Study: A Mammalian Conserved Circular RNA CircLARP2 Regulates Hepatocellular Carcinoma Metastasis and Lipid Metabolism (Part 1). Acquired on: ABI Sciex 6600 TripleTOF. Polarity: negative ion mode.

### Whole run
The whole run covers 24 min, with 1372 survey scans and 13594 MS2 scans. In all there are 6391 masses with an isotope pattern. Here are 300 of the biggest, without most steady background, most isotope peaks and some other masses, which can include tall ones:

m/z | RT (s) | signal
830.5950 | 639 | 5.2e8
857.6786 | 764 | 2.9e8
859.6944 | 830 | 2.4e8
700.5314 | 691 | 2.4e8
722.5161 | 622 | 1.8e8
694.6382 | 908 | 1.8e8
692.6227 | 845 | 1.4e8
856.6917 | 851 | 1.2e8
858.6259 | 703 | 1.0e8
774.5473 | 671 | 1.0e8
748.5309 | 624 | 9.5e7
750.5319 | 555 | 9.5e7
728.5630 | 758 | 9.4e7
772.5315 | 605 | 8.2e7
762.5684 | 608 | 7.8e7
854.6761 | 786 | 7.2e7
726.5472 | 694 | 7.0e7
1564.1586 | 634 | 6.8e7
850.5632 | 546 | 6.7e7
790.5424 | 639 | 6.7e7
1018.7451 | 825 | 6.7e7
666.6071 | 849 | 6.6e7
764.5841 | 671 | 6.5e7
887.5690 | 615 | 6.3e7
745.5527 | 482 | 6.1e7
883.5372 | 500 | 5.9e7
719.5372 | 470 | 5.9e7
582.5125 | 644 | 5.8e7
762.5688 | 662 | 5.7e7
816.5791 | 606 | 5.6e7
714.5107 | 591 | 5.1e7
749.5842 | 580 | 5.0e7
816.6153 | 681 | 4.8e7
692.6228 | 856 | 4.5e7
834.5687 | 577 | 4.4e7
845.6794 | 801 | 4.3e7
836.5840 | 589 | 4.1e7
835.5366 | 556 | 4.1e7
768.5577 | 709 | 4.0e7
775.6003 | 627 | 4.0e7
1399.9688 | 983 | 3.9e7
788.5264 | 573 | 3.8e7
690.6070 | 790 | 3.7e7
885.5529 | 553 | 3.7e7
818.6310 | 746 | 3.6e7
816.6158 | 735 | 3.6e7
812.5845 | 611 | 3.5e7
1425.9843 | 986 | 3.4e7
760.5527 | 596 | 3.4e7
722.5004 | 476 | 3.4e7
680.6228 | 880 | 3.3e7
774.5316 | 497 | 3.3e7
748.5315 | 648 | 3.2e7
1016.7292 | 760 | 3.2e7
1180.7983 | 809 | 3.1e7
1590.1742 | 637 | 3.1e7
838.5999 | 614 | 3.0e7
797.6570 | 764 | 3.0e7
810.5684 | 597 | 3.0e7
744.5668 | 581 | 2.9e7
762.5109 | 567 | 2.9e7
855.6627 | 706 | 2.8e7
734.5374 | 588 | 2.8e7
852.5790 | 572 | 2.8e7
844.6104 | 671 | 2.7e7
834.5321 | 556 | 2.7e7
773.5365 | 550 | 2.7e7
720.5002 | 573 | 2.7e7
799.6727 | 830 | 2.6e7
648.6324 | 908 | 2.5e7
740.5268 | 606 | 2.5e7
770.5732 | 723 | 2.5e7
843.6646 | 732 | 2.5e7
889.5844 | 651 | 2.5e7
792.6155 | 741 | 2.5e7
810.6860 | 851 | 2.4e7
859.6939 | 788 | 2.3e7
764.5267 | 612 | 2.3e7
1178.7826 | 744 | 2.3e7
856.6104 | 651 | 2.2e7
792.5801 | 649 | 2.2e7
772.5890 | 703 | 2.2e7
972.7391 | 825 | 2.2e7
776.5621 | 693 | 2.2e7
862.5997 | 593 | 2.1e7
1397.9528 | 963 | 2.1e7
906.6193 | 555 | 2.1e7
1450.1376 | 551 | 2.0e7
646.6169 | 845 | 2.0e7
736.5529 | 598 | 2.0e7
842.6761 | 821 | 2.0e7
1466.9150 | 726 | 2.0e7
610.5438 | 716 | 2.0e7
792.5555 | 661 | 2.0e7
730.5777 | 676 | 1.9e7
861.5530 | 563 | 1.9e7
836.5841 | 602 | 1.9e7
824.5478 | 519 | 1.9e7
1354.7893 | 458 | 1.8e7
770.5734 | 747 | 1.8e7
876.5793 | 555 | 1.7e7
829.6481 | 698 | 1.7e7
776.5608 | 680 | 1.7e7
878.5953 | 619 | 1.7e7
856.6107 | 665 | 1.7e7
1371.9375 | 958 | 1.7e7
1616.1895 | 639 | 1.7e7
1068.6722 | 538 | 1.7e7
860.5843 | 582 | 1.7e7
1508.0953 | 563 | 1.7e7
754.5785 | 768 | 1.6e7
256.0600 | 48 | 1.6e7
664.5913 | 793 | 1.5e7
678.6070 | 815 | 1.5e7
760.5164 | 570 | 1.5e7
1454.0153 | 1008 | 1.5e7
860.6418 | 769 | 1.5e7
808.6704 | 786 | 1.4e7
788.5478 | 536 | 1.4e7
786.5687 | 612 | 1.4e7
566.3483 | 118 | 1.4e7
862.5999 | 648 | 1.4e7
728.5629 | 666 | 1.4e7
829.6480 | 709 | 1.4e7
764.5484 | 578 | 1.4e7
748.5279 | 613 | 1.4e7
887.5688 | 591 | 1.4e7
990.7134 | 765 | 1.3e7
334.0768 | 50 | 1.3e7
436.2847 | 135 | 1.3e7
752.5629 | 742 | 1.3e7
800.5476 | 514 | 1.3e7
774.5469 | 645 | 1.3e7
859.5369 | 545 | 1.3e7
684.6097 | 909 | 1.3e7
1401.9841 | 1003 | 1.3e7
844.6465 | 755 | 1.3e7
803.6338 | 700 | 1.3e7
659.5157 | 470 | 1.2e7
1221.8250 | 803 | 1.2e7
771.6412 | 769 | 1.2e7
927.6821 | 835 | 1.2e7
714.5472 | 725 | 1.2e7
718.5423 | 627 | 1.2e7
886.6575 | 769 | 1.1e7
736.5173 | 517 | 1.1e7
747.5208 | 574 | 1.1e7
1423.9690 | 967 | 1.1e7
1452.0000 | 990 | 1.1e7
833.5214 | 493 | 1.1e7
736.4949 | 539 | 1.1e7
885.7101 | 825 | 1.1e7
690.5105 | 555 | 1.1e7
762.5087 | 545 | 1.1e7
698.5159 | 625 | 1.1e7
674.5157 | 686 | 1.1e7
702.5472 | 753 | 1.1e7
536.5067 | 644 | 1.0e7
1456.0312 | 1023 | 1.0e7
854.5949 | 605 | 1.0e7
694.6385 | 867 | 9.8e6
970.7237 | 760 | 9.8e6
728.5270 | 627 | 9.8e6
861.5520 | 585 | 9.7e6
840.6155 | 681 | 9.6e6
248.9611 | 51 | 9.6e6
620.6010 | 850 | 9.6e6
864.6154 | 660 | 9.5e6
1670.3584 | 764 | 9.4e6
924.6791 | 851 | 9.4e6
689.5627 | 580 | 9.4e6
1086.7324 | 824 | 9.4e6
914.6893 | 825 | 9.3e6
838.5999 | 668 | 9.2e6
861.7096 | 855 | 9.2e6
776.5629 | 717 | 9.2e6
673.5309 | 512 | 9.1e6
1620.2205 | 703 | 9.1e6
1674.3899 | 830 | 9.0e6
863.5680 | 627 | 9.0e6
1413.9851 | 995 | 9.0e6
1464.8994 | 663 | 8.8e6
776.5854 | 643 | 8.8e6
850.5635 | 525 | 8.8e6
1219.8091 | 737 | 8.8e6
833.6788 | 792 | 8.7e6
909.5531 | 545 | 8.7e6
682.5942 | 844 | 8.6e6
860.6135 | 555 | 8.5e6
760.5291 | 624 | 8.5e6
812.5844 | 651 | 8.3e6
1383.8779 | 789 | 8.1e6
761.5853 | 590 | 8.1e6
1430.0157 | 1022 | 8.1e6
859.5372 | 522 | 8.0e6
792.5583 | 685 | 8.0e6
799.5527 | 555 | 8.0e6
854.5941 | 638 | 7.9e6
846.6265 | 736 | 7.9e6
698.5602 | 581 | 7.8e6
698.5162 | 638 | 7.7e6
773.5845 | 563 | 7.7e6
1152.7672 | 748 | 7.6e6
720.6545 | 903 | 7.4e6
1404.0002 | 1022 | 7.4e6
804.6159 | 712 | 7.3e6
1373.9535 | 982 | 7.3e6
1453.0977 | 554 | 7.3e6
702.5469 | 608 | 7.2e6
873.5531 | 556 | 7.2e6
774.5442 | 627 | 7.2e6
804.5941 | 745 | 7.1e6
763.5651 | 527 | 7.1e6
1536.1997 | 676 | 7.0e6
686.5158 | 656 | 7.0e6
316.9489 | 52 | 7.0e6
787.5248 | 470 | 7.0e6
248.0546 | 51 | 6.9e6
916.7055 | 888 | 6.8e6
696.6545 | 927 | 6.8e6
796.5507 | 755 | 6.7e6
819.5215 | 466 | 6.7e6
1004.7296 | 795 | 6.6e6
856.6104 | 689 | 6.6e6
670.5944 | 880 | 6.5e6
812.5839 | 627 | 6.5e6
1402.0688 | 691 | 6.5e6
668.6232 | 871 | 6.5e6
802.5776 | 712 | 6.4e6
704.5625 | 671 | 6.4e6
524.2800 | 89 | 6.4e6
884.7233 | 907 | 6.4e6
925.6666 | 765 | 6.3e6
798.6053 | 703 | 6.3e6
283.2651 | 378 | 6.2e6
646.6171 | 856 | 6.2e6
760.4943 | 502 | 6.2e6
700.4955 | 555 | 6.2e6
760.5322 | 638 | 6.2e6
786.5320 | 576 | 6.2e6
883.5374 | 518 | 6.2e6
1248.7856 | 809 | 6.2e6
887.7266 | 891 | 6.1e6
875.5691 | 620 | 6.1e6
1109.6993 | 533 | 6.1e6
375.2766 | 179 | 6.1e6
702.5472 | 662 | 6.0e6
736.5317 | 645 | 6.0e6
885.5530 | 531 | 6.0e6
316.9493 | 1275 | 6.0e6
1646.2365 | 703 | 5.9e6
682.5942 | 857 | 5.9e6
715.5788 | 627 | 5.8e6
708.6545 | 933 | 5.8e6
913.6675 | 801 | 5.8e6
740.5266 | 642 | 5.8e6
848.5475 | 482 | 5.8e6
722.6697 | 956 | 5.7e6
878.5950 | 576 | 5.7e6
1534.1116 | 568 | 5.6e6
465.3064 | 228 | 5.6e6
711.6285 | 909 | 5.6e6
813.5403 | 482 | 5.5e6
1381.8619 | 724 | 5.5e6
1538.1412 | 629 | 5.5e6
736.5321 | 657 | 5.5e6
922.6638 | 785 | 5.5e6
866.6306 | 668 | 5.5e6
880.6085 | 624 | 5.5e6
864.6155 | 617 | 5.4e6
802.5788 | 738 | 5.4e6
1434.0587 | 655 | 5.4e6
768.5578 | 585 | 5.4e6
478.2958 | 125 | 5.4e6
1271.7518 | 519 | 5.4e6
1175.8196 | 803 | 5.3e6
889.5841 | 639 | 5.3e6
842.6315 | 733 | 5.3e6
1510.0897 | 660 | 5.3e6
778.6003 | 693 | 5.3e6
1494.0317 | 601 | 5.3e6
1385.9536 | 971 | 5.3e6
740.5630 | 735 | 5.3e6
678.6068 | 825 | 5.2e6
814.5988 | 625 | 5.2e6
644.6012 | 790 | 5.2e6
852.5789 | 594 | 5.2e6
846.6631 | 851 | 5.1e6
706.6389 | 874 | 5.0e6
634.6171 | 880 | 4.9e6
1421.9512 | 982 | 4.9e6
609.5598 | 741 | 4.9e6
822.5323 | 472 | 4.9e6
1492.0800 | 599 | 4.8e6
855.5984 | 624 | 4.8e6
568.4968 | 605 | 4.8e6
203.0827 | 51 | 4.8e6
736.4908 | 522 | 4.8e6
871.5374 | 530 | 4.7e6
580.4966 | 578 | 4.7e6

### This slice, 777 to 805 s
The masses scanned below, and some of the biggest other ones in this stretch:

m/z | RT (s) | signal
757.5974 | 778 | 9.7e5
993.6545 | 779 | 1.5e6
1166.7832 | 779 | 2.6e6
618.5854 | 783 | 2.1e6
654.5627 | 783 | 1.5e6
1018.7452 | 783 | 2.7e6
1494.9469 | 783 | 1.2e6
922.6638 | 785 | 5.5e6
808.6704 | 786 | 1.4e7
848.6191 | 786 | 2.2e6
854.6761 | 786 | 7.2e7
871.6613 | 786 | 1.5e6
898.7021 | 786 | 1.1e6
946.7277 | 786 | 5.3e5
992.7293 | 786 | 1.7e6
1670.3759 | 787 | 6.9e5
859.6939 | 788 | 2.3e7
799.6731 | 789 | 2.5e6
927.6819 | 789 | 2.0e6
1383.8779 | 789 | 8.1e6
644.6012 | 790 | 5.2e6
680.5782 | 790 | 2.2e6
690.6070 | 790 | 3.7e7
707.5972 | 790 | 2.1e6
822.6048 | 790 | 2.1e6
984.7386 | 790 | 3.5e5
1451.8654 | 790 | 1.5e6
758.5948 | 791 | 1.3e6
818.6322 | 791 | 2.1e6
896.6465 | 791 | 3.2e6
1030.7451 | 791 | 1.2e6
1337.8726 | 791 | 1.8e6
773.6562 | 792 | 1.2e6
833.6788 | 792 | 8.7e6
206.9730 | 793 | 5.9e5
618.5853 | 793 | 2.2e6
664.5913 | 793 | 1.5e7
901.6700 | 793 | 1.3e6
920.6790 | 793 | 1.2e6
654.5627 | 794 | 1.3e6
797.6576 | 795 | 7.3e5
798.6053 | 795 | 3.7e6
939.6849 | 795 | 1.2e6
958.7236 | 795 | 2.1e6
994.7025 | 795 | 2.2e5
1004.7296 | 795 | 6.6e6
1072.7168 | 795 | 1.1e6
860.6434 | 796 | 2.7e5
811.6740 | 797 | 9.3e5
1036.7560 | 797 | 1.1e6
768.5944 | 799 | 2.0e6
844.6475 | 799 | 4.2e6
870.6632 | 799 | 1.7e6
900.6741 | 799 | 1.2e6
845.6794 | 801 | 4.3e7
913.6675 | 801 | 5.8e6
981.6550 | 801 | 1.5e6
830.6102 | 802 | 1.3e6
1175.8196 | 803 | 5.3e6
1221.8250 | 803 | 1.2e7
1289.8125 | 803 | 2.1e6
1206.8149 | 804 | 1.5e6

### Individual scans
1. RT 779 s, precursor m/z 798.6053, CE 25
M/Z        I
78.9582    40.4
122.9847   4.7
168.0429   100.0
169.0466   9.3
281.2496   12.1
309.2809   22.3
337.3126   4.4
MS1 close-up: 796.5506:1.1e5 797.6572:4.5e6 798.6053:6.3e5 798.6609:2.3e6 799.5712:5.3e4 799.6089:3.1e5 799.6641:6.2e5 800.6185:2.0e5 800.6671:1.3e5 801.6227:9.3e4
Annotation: C45H85NO8P-; most likely C45H86NO8P as [M-H]-. No structure assigned. Class: Glycerophospholipids. A better scan would help confirm this. The spectrum may be mixed.
Annotated peaks:
  337.3126 = C22H41O2-
  309.2809 = C20H37O2-
  281.2496 = C18H33O2-
  168.0429 = C4H11NO4P-
  122.9847 = C2H4O4P-

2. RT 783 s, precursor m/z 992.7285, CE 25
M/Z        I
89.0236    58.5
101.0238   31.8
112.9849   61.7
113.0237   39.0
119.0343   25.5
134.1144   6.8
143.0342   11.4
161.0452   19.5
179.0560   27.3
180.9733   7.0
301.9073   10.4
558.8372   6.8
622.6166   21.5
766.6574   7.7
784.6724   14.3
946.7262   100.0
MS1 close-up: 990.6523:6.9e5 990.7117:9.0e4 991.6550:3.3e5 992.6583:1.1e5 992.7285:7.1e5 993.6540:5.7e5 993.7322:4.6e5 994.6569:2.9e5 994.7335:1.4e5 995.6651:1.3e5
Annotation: The ion is C53H102NO15-.

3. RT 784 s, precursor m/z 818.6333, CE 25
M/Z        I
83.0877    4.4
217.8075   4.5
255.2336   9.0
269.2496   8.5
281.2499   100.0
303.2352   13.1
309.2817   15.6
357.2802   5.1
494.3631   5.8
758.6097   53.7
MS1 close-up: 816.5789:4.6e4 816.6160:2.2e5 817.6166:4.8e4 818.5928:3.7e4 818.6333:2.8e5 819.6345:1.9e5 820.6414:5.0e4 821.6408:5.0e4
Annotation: A weak lead: PC O-36:1, C44H88NO7P, [M+HCOO]-.
Annotated peaks:
  758.6097 = C43H85NO7P- (loss of C2H4O2)
  494.3631 = C25H53NO6P-
  357.2802 = C24H37O2-
  309.2817 = C20H37O2-
  281.2499 = C18H33O2-
  269.2496 = C17H33O2-
  255.2336 = C16H31O2-
  83.0877 = C6H11-

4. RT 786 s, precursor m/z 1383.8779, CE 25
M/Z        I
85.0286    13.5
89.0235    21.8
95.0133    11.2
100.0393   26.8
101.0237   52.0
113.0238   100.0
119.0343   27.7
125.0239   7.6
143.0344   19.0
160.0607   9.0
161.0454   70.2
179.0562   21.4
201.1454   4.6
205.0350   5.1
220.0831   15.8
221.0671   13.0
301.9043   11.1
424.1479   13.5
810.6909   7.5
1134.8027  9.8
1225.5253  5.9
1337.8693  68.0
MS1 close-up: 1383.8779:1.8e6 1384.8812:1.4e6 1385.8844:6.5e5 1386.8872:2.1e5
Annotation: The ion is C69H127N2O25-.

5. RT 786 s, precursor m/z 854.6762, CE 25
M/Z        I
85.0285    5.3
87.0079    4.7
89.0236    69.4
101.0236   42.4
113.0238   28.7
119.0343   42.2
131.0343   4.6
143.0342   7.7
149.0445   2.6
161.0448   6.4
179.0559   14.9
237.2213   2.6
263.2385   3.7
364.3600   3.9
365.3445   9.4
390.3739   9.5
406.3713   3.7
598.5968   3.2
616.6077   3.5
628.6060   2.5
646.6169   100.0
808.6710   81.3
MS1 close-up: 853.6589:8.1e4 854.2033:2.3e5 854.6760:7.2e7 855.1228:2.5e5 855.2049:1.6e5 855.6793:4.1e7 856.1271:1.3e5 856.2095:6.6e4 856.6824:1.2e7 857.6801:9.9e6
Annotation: Tentative composition C49H92NO10-. This ion alone may not settle the call.
Annotated peaks:
  808.6710 = C48H90NO8- (loss of CH2O2)
  646.6169 = C42H80NO3-
  365.3445 = C24H45O2-
  179.0559 = C6H11O6-
  113.0238 = C5H5O3-

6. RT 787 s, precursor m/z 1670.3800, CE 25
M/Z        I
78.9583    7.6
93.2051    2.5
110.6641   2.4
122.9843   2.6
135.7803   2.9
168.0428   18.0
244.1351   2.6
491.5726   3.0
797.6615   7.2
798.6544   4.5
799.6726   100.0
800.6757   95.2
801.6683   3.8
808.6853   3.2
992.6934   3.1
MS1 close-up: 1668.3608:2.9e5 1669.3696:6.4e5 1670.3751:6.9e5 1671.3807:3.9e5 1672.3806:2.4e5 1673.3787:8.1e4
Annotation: Tentative composition C100H185N2O16-. This ion alone may not settle the call. Much of the strong signal is not assigned to this ion.

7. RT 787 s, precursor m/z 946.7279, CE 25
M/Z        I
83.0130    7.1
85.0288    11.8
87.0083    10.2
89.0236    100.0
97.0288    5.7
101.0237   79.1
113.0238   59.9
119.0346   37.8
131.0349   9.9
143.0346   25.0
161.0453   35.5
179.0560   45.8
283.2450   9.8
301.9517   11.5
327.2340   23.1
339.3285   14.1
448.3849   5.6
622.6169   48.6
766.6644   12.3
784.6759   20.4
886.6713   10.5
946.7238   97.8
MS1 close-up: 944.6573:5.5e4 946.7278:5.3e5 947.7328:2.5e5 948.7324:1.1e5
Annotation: Mass differences fit C6H10O5 to 784.6759, C6H12O6 to 766.6644.

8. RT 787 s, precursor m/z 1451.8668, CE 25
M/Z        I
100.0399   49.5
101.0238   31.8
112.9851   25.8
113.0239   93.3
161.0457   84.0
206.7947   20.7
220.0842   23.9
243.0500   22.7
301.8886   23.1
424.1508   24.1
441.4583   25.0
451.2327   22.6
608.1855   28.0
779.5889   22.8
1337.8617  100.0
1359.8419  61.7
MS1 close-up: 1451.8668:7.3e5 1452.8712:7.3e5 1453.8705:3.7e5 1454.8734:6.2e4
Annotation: Appears at about the same time as scan 4, and the two masses fit one molecule, C68H126N2O23, as [M+HCOO]- there and [M+HCOO+HCOONa]- here. From this scan alone: Tentatively GA1 d20:1/22:0, CCCCCCCCCCCCCCCC=CC(O)C(COC1OC(CO)C(OC2OC(CO)C(OC3OC(CO)C(O)C(OC4OC(CO)C(O)C(O)C4O)C3NC(C)=O)C(O)C2O)C(O)C1O)NC(=O)CCCCCCCCCCCCCCCCCCCCC or a related isomer (C68H126N2O23, [M+CF3COO]-). Class: Sphingolipids. This ion alone may not settle the call.
Annotated peaks:
  243.0500 = C8H10F3O5-
  220.0842 = C8H14NO6-
  161.0457 = C6H9O5-
  113.0239 = C5H5O3-
  112.9851 = C2F3O2-
  101.0238 = C4H5O3-
  100.0399 = C4H6NO2-

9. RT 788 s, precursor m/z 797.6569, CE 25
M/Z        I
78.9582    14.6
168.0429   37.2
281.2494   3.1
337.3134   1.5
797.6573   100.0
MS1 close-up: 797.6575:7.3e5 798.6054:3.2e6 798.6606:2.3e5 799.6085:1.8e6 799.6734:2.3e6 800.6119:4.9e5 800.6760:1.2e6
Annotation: Probably SM 41:2;O2, C46H91N2O6P, as [M-H]-.
Annotated peaks:
  797.6573 = precursor
  281.2494 = C18H33O2-
  168.0429 = C4H11NO4P-

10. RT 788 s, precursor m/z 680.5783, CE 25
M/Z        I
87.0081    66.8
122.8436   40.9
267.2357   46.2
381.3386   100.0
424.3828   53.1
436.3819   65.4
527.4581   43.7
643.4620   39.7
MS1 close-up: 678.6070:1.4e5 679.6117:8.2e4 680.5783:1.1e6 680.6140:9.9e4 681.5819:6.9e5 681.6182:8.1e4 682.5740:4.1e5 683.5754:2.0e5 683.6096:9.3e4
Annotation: A weak lead: Cer 42:3;O2, C42H79NO3, [M+Cl]-. This ion alone may not settle the call.
Annotated peaks:
  436.3819 = C27H50NO3-
  381.3386 = C24H45O3-
  87.0081 = C3H3O3-

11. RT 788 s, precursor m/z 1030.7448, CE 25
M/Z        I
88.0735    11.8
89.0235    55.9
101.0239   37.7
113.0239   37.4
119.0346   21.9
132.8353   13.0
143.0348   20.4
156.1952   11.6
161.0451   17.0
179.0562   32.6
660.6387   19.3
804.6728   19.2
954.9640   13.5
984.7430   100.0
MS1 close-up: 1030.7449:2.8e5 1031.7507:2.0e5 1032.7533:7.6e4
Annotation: The ion is C56H104NO15-.

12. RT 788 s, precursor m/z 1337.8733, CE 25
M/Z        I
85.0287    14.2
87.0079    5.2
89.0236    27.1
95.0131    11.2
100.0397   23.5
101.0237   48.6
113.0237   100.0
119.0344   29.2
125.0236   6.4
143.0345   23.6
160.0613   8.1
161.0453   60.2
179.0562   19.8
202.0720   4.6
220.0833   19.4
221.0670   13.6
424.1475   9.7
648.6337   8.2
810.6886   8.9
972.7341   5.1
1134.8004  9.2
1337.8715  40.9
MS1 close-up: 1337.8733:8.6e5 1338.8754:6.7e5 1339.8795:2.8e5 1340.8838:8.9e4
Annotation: Elutes with scan 8, and the two masses fit one molecule, C68H126N2O23, as [M+CF3COO]- there and [M-H]- here. The ion is then C68H125N2O23-.

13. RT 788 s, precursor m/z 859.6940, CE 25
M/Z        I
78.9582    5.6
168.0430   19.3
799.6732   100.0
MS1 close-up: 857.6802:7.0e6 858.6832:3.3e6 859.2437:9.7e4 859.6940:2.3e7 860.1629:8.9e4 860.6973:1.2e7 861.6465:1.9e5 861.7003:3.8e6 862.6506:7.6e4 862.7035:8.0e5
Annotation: C48H96N2O8P-; most likely C47H95N2O6P as [M+HCOO]-. No structure assigned.
Annotated peaks:
  799.6732 = C46H92N2O6P- (loss of C2H4O2)
  168.0430 = C4H11NO4P-

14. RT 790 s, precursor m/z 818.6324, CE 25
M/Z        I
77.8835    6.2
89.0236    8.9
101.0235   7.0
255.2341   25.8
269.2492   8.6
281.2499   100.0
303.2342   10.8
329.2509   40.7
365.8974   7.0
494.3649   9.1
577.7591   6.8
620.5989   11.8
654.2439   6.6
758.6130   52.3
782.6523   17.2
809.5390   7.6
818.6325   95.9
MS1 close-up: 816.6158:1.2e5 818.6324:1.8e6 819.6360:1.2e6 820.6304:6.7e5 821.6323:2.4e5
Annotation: A weak lead: PC O-36:1, C44H88NO7P, [M+HCOO]-. A better scan would help confirm this.
Annotated peaks:
  818.6325 = precursor
  620.5989 = C40H78NO3-
  303.2342 = C20H31O2-
  281.2499 = C18H33O2-
  269.2492 = C17H33O2-
  255.2341 = C16H31O2-

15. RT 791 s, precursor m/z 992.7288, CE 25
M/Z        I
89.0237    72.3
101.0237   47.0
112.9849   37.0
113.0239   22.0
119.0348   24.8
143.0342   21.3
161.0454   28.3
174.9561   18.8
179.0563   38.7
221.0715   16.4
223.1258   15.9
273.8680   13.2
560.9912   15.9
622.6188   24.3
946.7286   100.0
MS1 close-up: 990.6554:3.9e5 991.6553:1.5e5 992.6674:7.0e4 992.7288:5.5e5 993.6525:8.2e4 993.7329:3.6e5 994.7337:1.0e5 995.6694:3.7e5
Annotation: The ion is C53H102NO15-.

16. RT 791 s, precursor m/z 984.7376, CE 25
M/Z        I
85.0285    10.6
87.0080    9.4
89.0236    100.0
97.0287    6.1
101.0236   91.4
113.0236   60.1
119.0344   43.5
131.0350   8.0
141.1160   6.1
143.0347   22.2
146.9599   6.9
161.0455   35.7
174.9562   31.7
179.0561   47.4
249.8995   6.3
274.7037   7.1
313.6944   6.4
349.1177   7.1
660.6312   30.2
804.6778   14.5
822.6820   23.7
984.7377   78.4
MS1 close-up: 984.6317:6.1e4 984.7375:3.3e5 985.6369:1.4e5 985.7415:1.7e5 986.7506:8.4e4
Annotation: The ion is C55H102NO13-.

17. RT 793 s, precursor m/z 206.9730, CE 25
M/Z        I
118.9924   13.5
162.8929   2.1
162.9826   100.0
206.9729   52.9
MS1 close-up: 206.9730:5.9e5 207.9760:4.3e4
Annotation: Reads as inorganic or metal-containing ion.

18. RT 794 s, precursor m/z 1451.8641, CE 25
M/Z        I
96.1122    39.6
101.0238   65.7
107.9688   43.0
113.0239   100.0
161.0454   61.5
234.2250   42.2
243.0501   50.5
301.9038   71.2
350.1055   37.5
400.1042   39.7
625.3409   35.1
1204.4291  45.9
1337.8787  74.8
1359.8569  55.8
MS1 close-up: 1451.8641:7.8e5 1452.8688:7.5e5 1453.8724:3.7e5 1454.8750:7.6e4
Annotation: Elutes with scan 4, and the two masses fit one molecule, C68H126N2O23, as [M+HCOO]- there and [M+HCOO+HCOONa]- here. So this ion is probably C70H128N2NaO27-.
Annotated peaks:
  1337.8787 = C67H128NNaO23-•
  400.1042 = C20H18NO8-
  350.1055 = C20H16NO5-
  243.0501 = C8H12NaO7-
  161.0454 = C6H9O5-
  113.0239 = C5H5O3-
  101.0238 = C4H5O3-

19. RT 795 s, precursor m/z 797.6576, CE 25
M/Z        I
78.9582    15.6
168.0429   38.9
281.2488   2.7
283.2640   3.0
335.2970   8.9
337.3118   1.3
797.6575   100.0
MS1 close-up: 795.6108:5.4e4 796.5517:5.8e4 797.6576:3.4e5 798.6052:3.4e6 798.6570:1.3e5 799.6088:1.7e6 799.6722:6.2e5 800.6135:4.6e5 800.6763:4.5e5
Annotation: Probably SM 41:2;O2, C46H91N2O6P, as [M-H]-.
Annotated peaks:
  797.6575 = precursor
  335.2970 = C22H39O2-
  281.2488 = C18H33O2-
  168.0429 = C4H11NO4P-

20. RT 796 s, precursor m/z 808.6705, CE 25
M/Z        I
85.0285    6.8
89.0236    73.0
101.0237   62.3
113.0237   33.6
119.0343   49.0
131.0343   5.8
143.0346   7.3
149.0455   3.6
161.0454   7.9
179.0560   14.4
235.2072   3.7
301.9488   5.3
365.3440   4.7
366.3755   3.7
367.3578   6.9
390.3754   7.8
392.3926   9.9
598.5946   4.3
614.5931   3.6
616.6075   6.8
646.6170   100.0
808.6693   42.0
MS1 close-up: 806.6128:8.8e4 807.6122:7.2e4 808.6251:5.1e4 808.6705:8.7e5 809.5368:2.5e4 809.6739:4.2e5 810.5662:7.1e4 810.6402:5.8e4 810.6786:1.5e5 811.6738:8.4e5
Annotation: Elutes with scan 5, and the two masses fit one molecule, C48H91NO8, as [M+HCOO]- there and [M-H]- here. [M-H]- of HexCer 42:2;O2, C48H91NO8.

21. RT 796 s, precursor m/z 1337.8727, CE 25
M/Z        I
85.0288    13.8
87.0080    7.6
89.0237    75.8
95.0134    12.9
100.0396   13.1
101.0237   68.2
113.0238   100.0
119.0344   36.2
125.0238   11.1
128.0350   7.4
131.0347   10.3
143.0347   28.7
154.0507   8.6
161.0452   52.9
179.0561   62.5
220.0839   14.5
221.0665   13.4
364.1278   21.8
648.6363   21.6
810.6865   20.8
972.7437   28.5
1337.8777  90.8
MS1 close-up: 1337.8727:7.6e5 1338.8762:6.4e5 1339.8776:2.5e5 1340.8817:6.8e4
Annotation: Comes out with scan 8, and together they fit one molecule, C68H126N2O23, as [M+CF3COO]- there and [M-H]- here. Tentatively GA1 d20:1/22:0, CCCCCCCCCCCCCCCC=CC(O)C(COC1OC(CO)C(OC2OC(CO)C(OC3OC(CO)C(O)C(OC4OC(CO)C(O)C(O)C4O)C3NC(C)=O)C(O)C2O)C(O)C1O)NC(=O)CCCCCCCCCCCCCCCCCCCCC or a related isomer (C68H126N2O23, [M-H]-). Class: Sphingolipids.
Annotated peaks:
  1337.8777 = precursor
  972.7437 = C57H100N2O10-•
  221.0665 = C8H13O7-
  220.0839 = C8H14NO6-
  179.0561 = C6H11O6-
  161.0452 = C6H9O5-
  154.0507 = C7H8NO3-
  143.0347 = C6H7O4-
  131.0347 = C5H7O4-
  128.0350 = C5H6NO3-
  125.0238 = C6H5O3-
  119.0344 = C4H7O4-
  113.0238 = C5H5O3-
  95.0134 = C5H3O2-
  89.0237 = C3H5O3-

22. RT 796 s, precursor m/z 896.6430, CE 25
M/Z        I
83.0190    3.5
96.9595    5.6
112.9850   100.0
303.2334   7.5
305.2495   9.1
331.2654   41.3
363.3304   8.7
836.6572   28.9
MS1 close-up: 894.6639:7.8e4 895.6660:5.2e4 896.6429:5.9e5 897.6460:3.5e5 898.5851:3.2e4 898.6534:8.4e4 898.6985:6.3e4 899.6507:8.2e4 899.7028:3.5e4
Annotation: Tentative composition C50H91NO10P-. Much of the strong signal is not assigned to this ion.

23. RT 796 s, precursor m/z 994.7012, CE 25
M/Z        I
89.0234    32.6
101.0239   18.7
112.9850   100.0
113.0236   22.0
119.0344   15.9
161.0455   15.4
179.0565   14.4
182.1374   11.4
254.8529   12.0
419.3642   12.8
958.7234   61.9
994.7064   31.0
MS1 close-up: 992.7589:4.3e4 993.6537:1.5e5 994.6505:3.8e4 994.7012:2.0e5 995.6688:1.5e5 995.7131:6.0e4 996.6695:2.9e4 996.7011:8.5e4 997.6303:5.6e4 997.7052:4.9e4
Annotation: Tentative composition C53H101ClNO13-. This ion alone may not settle the call.

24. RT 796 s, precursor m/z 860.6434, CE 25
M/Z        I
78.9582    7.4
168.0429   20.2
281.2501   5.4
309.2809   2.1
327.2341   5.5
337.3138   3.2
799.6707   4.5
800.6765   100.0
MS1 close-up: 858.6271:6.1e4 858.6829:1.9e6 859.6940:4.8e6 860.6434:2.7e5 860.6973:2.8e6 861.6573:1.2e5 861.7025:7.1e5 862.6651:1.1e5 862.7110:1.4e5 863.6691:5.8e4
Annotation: Tentative composition C47H91NO10P-. Much of the strong signal is not assigned to this ion. The spectrum may be mixed.

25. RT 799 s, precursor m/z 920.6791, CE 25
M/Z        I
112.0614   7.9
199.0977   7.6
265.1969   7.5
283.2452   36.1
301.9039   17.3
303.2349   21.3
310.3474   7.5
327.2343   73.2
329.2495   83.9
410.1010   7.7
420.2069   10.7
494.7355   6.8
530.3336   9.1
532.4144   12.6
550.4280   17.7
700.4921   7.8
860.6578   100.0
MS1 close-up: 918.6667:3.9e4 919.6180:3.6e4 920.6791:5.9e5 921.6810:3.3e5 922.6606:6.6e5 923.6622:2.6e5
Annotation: Probably PC O-44:6, C52H94NO7P, as [M+HCOO]-.
Annotated peaks:
  860.6578 = C51H91NO7P- (loss of C2H4O2)
  550.4280 = C36H56NO3-
  532.4144 = C29H59NO5P-
  329.2495 = C22H33O2-
  327.2343 = C22H31O2-
  303.2349 = C20H31O2-
  265.1969 = C20H25-
  199.0977 = C10H15O4-

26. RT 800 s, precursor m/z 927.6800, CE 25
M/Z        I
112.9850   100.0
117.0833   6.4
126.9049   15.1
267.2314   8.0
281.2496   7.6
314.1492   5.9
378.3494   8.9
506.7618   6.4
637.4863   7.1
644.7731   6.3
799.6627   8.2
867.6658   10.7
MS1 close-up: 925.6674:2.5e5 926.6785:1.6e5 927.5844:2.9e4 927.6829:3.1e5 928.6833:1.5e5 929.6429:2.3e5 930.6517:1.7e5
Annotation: Appears at about the same time as scan 13, and the two masses fit one molecule, C47H95N2O6P, as [M+HCOO]- there and [M+HCOO+HCOONa]- here. So this ion is probably C49H97N2NaO10P-.

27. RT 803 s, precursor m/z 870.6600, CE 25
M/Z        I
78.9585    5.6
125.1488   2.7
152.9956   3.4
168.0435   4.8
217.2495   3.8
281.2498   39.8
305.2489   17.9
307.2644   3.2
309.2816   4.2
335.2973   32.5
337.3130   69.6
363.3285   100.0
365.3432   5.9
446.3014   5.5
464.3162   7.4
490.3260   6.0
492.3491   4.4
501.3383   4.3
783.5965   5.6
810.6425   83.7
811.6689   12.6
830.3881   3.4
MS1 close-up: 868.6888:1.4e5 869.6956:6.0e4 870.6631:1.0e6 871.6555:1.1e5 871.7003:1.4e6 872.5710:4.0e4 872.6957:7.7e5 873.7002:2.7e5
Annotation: C49H93NO9P-; most likely C48H92NO7P as [M+HCOO]-. No structure assigned. Class: Glycerophospholipids. A better scan would help confirm this.
Annotated peaks:
  810.6425 = C47H89NO7P- (loss of C2H4O2)
  464.3162 = C23H47NO6P-
  365.3432 = C24H45O2-
  363.3285 = C24H43O2-
  337.3130 = C22H41O2-
  335.2973 = C22H39O2-
  309.2816 = C20H37O2-
  305.2489 = C20H33O2-
  281.2498 = C18H33O2-
  168.0435 = C4H11NO4P-
  78.9585 = O3P-

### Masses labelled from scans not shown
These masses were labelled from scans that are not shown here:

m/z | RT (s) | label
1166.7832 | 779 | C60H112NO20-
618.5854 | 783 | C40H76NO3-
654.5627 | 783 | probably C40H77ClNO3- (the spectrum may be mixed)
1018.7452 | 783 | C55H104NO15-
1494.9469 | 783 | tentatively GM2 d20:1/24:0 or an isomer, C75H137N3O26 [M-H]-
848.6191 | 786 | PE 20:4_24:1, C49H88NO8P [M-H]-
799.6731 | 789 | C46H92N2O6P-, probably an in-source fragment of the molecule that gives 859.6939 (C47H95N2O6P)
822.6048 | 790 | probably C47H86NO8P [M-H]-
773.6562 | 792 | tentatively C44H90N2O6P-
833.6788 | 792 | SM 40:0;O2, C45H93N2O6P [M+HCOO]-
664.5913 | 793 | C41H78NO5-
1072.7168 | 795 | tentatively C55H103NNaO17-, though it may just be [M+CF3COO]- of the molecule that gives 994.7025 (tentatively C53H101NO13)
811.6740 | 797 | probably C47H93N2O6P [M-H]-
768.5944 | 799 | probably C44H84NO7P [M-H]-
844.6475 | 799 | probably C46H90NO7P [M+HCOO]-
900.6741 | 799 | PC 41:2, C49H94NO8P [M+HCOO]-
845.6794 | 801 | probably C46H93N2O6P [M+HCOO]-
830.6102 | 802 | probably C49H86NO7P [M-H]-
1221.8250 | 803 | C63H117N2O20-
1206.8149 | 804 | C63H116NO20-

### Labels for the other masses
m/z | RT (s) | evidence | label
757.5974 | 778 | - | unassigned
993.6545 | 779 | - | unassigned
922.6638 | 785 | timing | probably [M+CF3COO]- of the molecule that gives 808.6704 (likely HexCer 42:2;O2)
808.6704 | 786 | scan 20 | likely HexCer 42:2;O2, C48H91NO8 [M-H]-
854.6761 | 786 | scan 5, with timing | probably [M+HCOO]- of the molecule that gives 808.6704 (likely HexCer 42:2;O2)
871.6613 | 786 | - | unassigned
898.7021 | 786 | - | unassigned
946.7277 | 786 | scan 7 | unassigned
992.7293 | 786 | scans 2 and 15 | probably C53H102NO15-
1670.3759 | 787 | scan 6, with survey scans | probably an isotope peak of 1669.3695, and not the ion that its scan alone suggests
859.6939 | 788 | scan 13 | probably C47H95N2O6P [M+HCOO]-
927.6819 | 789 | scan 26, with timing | probably [M+HCOO+HCOONa]- of the molecule that gives 859.6939 (C47H95N2O6P)
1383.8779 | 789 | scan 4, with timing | probably [M+HCOO]- of the molecule that gives 1337.8726 (tentatively GA1 d20:1/22:0 or an isomer)
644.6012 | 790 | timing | probably [M-H]- of the molecule that gives 680.5782 (tentatively Cer 42:3;O2)
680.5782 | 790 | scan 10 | tentatively Cer 42:3;O2, C42H79NO3 [M+Cl]-
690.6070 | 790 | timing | probably [M+HCOO]- of the molecule that gives 680.5782 (tentatively Cer 42:3;O2)
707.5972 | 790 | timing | probably [M+NO3]- of the molecule that gives 680.5782 (tentatively Cer 42:3;O2)
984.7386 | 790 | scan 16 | probably C55H102NO13-
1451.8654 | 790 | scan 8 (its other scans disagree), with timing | probably [M+CF3COO]- of the molecule that gives 1337.8726 (tentatively GA1 d20:1/22:0 or an isomer)
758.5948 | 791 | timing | probably [M+CF3COO]- of the molecule that gives 680.5782 (tentatively Cer 42:3;O2)
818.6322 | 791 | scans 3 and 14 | tentatively PC O-36:1, C44H88NO7P [M+HCOO]-
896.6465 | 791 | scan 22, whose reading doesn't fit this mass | unassigned
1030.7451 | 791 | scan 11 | probably C56H104NO15-
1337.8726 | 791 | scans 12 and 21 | tentatively GA1 d20:1/22:0 or an isomer, C68H126N2O23 [M-H]-
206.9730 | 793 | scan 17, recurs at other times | probably an inorganic or metal-containing ion (perhaps background, or a peak's tail)
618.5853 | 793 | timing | probably [M-H]- of the molecule that gives 664.5913 (C40H77NO3)
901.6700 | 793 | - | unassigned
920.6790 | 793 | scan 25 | likely PC O-44:6, C52H94NO7P [M+HCOO]-
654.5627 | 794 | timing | probably [M+Cl]- of the molecule that gives 664.5913 (C40H77NO3)
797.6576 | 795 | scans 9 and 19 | likely SM 41:2;O2, C46H91N2O6P [M-H]-
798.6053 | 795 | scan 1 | probably C45H86NO8P [M-H]- (the spectrum may be mixed)
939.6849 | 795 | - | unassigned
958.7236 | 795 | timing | probably [M-H]- of the molecule that gives 994.7025 (tentatively C53H101NO13)
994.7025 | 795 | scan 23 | tentatively C53H101ClNO13-, which with 958.7236 and 1004.7296 fits [M+Cl]- of C53H101NO13
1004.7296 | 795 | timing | probably [M+HCOO]- of the molecule that gives 994.7025 (tentatively C53H101NO13)
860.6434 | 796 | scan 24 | tentatively C47H91NO10P- (the spectrum may be mixed)
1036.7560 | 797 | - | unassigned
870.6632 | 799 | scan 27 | probably C48H92NO7P [M+HCOO]-
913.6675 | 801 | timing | probably [M+HCOO+HCOONa]- of the molecule that gives 845.6794 (C46H93N2O6P)
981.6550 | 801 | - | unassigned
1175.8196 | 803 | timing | probably [M-H]- of the molecule that gives 1221.8250 (C62H116N2O18)
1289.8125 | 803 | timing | probably [M+HCOO+HCOONa]- of the molecule that gives 1221.8250 (C62H116N2O18)

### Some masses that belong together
- At 786 s, 3 masses probably come from one molecule, likely HexCer 42:2;O2 (C48H91NO8): 808.6704 [M-H]-, 854.6761 [M+HCOO]- and 922.6638 [M+CF3COO]-.
- At 788 s, 3 masses probably come from one molecule, C47H95N2O6P: 859.6939 [M+HCOO]-, 927.6819 [M+HCOO+HCOONa]- and 799.6731 fragment.
- At 790 s, 5 masses probably come from one molecule, tentatively Cer 42:3;O2 (C42H79NO3): 680.5782 [M+Cl]-, 644.6012 [M-H]-, 690.6070 [M+HCOO]-, 707.5972 [M+NO3]- and 758.5948 [M+CF3COO]-.
- At 791 s, 3 masses probably come from one molecule, tentatively GA1 d20:1/22:0 or an isomer (C68H126N2O23): 1337.8726 [M-H]-, 1383.8779 [M+HCOO]- and 1451.8654 [M+CF3COO]-.
- At 793 s, 3 masses probably come from one molecule, C40H77NO3: 664.5913 [M+HCOO]-, 618.5853 [M-H]- and 654.5627 [M+Cl]-.
- At 795 s, 3 masses probably come from one molecule, C53H101NO13: 994.7025 [M+Cl]-, 958.7236 [M-H]- and 1004.7296 [M+HCOO]-.
- At 801 s, 2 masses probably come from one molecule, C46H93N2O6P: 845.6794 [M+HCOO]- and 913.6675 [M+HCOO+HCOONa]-.
- At 803 s, 3 masses probably come from one molecule, C62H116N2O18: 1221.8250 [M+HCOO]-, 1175.8196 [M-H]- and 1289.8125 [M+HCOO+HCOONa]-.